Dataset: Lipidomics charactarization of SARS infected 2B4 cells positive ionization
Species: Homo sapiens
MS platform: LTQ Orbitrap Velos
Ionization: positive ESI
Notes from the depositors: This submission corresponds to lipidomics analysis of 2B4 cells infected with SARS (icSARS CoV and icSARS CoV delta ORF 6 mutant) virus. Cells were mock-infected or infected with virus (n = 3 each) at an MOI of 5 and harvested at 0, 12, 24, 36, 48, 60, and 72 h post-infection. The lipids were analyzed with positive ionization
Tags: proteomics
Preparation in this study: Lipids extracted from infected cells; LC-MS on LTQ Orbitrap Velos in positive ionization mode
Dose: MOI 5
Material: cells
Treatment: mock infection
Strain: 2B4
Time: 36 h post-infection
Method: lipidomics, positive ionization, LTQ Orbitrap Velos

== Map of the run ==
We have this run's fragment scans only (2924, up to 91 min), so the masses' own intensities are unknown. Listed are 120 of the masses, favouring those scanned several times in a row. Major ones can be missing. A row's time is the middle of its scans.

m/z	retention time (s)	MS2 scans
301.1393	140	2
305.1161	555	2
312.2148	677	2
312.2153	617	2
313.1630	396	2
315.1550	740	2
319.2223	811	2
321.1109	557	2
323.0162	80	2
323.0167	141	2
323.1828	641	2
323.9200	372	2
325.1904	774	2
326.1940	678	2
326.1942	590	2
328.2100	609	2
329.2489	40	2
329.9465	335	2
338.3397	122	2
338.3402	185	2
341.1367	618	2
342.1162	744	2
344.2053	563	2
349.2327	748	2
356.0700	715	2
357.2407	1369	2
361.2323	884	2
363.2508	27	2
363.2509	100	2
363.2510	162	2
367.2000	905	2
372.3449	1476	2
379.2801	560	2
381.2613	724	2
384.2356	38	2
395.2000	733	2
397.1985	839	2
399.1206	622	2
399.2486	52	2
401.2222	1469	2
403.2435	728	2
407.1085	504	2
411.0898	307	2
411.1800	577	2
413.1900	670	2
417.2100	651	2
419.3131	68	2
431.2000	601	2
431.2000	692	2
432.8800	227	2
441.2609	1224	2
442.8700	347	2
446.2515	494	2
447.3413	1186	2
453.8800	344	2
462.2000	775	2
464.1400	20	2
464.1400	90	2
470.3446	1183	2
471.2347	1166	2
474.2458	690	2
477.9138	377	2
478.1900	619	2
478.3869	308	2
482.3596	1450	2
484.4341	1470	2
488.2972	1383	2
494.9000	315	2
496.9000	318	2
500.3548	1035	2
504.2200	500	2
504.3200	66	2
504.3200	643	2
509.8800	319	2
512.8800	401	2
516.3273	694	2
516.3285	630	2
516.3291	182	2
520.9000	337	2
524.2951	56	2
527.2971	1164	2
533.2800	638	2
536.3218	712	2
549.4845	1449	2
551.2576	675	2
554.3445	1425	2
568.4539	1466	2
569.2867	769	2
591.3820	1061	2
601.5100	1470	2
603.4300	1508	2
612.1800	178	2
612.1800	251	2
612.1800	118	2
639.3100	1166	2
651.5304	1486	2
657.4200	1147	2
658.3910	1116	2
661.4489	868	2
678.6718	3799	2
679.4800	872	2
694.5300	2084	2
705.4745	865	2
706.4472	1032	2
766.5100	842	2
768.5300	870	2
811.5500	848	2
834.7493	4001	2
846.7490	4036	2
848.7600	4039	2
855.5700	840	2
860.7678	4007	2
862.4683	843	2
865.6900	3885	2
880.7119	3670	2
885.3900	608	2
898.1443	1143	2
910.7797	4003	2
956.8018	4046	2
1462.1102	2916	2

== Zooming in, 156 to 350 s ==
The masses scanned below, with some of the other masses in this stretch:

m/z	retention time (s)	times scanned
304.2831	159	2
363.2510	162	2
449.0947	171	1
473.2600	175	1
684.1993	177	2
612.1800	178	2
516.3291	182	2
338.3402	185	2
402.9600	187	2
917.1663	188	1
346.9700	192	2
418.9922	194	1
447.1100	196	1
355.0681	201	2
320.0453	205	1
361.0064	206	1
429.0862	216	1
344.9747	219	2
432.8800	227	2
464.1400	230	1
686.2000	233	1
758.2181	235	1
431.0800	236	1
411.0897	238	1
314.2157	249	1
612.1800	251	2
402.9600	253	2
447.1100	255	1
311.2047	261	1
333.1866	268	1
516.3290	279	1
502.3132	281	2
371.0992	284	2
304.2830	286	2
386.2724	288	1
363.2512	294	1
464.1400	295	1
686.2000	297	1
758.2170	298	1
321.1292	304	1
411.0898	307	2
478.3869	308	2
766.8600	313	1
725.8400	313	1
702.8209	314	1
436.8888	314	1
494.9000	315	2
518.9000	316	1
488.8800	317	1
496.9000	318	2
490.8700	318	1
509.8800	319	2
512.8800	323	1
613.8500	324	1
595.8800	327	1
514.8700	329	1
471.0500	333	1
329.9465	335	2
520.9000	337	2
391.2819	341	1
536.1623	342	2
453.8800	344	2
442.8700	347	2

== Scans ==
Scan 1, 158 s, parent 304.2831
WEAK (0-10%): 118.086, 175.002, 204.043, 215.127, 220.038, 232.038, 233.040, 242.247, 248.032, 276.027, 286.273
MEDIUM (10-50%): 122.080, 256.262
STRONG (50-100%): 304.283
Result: [M+H]+ of C17H37NO3; a weak lead is N,N-bis(2-hydroxyethyl)tridecan-1-amine oxide, CCCCCCCCCCCCC[N+]([O-])(CCO)CCO or something close to it. Estimated probability 0.66. Class: Organonitrogen compounds.
Assigned peaks:
  118.086 C5H12NO2+
  122.080 C4H12NO3+
  256.262 C16H34NO+ loss of CH4O2
  286.273 C17H36NO2+ loss of H2O
  304.283 C17H38NO3+ (precursor)

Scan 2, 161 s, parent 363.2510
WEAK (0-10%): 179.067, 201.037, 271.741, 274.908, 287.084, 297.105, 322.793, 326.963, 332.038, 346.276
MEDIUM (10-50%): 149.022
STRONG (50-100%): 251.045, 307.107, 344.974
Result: Tentative composition C22H35O4+. Some main peaks are unassigned, so the spectrum may be mixed.

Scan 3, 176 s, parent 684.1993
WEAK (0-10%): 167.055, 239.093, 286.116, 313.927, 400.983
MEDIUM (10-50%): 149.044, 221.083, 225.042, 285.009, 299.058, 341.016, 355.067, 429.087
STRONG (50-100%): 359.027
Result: Reads as siloxane background ion. Estimated probability 0.95.

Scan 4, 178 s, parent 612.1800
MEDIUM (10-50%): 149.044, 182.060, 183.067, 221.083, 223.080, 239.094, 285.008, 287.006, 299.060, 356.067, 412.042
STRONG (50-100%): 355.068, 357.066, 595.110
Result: Reads as siloxane background ion. A better scan would help confirm this. Estimated probability 0.93.

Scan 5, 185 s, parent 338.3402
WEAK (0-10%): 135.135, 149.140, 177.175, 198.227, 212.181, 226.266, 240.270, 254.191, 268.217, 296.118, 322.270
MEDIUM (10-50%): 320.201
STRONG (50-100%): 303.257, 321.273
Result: Ion formula C22H44NO+; adduct and structure open. A better scan would help confirm this. Some main peaks are unassigned, so the spectrum may be mixed.

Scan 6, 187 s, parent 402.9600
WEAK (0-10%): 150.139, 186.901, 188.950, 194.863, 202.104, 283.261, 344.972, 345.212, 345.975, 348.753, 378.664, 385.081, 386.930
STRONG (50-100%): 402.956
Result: Reads as inorganic or metal-containing ion. A better scan would help confirm this. Estimated probability 0.69.

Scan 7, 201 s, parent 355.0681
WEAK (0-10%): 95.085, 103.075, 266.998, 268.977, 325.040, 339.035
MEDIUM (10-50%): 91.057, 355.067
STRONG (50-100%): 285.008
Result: Reads as siloxane background ion. Estimated probability 0.95.

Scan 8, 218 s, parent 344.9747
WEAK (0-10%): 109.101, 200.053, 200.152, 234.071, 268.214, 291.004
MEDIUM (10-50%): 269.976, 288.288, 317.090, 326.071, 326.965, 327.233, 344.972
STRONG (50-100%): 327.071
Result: Precursor loses H2O to 326.965. By mass alone: 109.101 C8H13+.

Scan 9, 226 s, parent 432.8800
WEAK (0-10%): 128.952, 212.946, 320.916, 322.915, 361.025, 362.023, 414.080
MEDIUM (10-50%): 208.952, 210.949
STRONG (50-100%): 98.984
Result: Reads as inorganic or metal-containing ion. Estimated probability 0.80.

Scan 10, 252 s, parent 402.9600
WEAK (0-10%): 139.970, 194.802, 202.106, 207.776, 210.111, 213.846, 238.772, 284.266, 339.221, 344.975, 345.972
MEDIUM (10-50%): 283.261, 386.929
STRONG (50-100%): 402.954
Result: Reads as inorganic or metal-containing ion. A better scan would help confirm this. Estimated probability 0.75.

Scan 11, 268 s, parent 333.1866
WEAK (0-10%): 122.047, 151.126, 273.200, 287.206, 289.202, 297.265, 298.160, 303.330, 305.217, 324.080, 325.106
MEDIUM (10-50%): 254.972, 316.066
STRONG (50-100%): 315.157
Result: Tentative composition C14H30NaO7+. This ion alone may not settle the call. Some main peaks are unassigned, so the spectrum may be mixed.

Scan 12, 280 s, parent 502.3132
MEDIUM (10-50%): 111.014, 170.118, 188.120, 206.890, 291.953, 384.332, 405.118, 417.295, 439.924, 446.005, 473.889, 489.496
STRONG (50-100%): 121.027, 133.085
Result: Tentative composition C29H44NO6+. A better scan would help confirm this.

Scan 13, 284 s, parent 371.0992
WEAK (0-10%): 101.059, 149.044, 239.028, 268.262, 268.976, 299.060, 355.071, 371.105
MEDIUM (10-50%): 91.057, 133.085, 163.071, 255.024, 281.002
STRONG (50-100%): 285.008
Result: Reads as siloxane background ion. Estimated probability 0.95.

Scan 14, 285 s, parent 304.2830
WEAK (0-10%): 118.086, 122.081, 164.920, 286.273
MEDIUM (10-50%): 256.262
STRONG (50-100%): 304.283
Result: [M+H]+ of C17H37NO3; a weak lead is N,N-bis(2-hydroxyethyl)tridecan-1-amine oxide, CCCCCCCCCCCCC[N+]([O-])(CCO)CCO or something close to it. Estimated probability 0.52.
Assigned peaks:
  118.086 C5H12NO2+
  122.081 C4H12NO3+
  256.262 C16H34NO+ loss of CH4O2
  286.273 C17H36NO2+ loss of H2O
  304.283 C17H38NO3+ (precursor)
Candidates for C17H37NO3 [M+H]+, with the chance of each:
  N,N-bis(2-hydroxyethyl)tridecan-1-amine oxide, CCCCCCCCCCCCC[N+]([O-])(CCO)CCO 0.39
  none of these 0.61

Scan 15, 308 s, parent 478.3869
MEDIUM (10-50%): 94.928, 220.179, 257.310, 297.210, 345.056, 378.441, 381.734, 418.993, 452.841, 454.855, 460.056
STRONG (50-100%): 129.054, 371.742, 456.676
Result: Tentative composition C29H52NO4+. Some main peaks are unassigned, so the spectrum may be mixed.

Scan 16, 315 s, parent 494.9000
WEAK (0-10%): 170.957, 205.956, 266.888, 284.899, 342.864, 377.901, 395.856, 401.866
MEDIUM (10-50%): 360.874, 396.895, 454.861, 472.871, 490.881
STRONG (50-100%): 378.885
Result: Reads as inorganic or metal-containing ion. Estimated probability 0.80.

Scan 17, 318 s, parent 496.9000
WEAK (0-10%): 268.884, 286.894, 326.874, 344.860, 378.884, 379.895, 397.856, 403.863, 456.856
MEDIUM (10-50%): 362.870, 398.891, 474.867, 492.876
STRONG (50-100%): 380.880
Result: Reads as inorganic or metal-containing ion. Estimated probability 0.80.

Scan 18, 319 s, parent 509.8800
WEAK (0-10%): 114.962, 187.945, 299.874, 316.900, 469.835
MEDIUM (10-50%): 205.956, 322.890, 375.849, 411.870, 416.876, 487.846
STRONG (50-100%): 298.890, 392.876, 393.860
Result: Reads as inorganic or metal-containing ion. Estimated probability 0.80.

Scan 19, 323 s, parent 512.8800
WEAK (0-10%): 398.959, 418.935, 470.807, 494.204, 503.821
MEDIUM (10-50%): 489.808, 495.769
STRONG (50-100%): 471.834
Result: Reads as inorganic or metal-containing ion. A better scan would help confirm this. Estimated probability 0.77.

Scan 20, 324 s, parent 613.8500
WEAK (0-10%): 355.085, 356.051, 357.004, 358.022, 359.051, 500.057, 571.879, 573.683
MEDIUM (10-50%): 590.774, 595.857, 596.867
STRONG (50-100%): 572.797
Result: Reads as inorganic or metal-containing ion. A better scan would help confirm this. Estimated probability 0.78.

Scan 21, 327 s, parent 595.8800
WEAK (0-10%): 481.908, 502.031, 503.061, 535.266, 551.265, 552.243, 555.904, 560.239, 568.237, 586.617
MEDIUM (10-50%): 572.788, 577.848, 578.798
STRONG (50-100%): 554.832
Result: Reads as inorganic or metal-containing ion. A better scan would help confirm this. Estimated probability 0.78.

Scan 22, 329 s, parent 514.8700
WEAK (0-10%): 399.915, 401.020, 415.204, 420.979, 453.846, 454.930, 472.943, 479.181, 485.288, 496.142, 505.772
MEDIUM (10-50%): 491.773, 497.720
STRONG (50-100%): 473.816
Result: Reads as inorganic or metal-containing ion. A better scan would help confirm this. Estimated probability 0.66.

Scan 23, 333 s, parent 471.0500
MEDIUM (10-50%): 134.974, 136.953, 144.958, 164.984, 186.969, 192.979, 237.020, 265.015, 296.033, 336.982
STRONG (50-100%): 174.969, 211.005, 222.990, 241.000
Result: Candidate ion formulas, none certain: C18H19N2O9S2+ 0.11.

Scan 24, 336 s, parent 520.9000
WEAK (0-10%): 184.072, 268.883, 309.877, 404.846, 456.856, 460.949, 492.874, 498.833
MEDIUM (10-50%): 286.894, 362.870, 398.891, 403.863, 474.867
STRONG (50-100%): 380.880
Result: Reads as inorganic or metal-containing ion. Estimated probability 0.80.

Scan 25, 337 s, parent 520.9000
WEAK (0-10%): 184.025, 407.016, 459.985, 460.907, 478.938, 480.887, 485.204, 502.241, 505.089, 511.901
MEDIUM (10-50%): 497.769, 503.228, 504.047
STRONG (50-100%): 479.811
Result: Reads as inorganic or metal-containing ion. A better scan would help confirm this. Estimated probability 0.78.

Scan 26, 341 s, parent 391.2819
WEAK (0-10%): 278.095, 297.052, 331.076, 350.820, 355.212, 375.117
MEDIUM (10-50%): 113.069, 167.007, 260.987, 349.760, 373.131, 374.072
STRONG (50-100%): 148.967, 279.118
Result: Tentative composition C24H39O4+. A better scan would help confirm this. Some main peaks are unassigned, so the spectrum may be mixed.

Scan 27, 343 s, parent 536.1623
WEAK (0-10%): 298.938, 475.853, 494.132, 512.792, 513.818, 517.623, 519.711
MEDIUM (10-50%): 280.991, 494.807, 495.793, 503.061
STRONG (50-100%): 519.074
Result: Reads as siloxane background ion. A better scan would help confirm this. Estimated probability 0.93.

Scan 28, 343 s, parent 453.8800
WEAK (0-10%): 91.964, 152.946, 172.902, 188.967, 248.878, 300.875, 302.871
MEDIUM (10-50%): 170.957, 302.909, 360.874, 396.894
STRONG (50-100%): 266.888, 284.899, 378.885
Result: Reads as inorganic or metal-containing ion. Estimated probability 0.80.

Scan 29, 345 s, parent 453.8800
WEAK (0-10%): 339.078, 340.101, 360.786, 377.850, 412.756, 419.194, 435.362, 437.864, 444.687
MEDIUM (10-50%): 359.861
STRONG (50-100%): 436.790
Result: Reads as inorganic or metal-containing ion. A better scan would help confirm this. Estimated probability 0.74.

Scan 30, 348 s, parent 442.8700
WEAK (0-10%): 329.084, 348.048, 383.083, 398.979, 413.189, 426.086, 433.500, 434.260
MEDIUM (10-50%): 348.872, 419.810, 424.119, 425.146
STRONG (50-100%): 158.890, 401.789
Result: Reads as inorganic or metal-containing ion. A better scan would help confirm this. Estimated probability 0.78.

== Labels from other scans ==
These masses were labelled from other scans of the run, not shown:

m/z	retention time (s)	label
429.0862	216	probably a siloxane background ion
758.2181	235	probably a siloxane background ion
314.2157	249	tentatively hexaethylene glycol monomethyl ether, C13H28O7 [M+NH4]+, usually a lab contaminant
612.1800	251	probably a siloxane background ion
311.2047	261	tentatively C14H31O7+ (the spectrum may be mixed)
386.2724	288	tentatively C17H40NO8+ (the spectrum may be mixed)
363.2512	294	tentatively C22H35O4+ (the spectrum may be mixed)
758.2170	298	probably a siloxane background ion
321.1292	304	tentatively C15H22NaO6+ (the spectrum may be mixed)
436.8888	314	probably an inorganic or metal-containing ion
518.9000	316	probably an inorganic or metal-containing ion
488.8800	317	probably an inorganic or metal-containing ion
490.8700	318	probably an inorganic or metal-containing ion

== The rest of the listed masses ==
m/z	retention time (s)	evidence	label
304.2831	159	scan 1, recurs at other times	tentatively N,N-bis(2-hydroxyethyl)tridecan-1-amine oxide or an isomer, C17H37NO3 [M+H]+, usually a lab contaminant (perhaps background, or a peak's tail)
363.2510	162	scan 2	tentatively C22H35O4+ (the spectrum may be mixed)
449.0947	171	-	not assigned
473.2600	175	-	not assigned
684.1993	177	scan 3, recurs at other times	probably a siloxane background ion (perhaps background, or a peak's tail)
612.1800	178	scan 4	probably a siloxane background ion
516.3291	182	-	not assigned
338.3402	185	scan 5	probably C22H44NO+ (the spectrum may be mixed)
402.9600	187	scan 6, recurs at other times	probably an inorganic or metal-containing ion (perhaps background, or a peak's tail)
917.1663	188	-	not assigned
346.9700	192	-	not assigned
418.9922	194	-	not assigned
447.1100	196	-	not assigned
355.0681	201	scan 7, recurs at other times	probably a siloxane background ion (perhaps background, or a peak's tail)
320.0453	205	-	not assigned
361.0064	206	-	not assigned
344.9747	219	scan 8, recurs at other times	not assigned (perhaps background, or a peak's tail)
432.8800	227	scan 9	probably an inorganic or metal-containing ion
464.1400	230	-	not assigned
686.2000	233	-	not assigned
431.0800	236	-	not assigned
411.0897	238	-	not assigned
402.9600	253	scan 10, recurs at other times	probably an inorganic or metal-containing ion (perhaps background, or a peak's tail)
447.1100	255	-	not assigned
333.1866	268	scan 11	tentatively C14H30NaO7+ (the spectrum may be mixed)
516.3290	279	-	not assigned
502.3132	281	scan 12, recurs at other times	tentatively C29H44NO6+ (perhaps background, or a peak's tail)
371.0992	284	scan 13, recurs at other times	probably a siloxane background ion (perhaps background, or a peak's tail)
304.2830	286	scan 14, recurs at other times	tentatively N,N-bis(2-hydroxyethyl)tridecan-1-amine oxide or an isomer, C17H37NO3 [M+H]+, usually a lab contaminant (perhaps background, or a peak's tail)
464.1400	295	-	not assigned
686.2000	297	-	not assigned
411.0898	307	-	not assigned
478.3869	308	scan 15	tentatively C29H52NO4+ (the spectrum may be mixed)
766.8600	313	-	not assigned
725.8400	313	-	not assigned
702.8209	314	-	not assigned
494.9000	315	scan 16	probably an inorganic or metal-containing ion
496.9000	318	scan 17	probably an inorganic or metal-containing ion
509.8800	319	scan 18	probably an inorganic or metal-containing ion
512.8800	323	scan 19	probably an inorganic or metal-containing ion
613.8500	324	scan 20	probably an inorganic or metal-containing ion
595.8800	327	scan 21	probably an inorganic or metal-containing ion
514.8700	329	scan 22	probably an inorganic or metal-containing ion
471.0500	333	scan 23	not assigned
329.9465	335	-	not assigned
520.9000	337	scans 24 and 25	probably an inorganic or metal-containing ion
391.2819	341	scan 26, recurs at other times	tentatively C24H39O4+ (the spectrum may be mixed) (perhaps background, or a peak's tail)
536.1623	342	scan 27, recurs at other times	probably a siloxane background ion (perhaps background, or a peak's tail)
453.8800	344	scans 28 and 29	probably an inorganic or metal-containing ion
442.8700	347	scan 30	probably an inorganic or metal-containing ion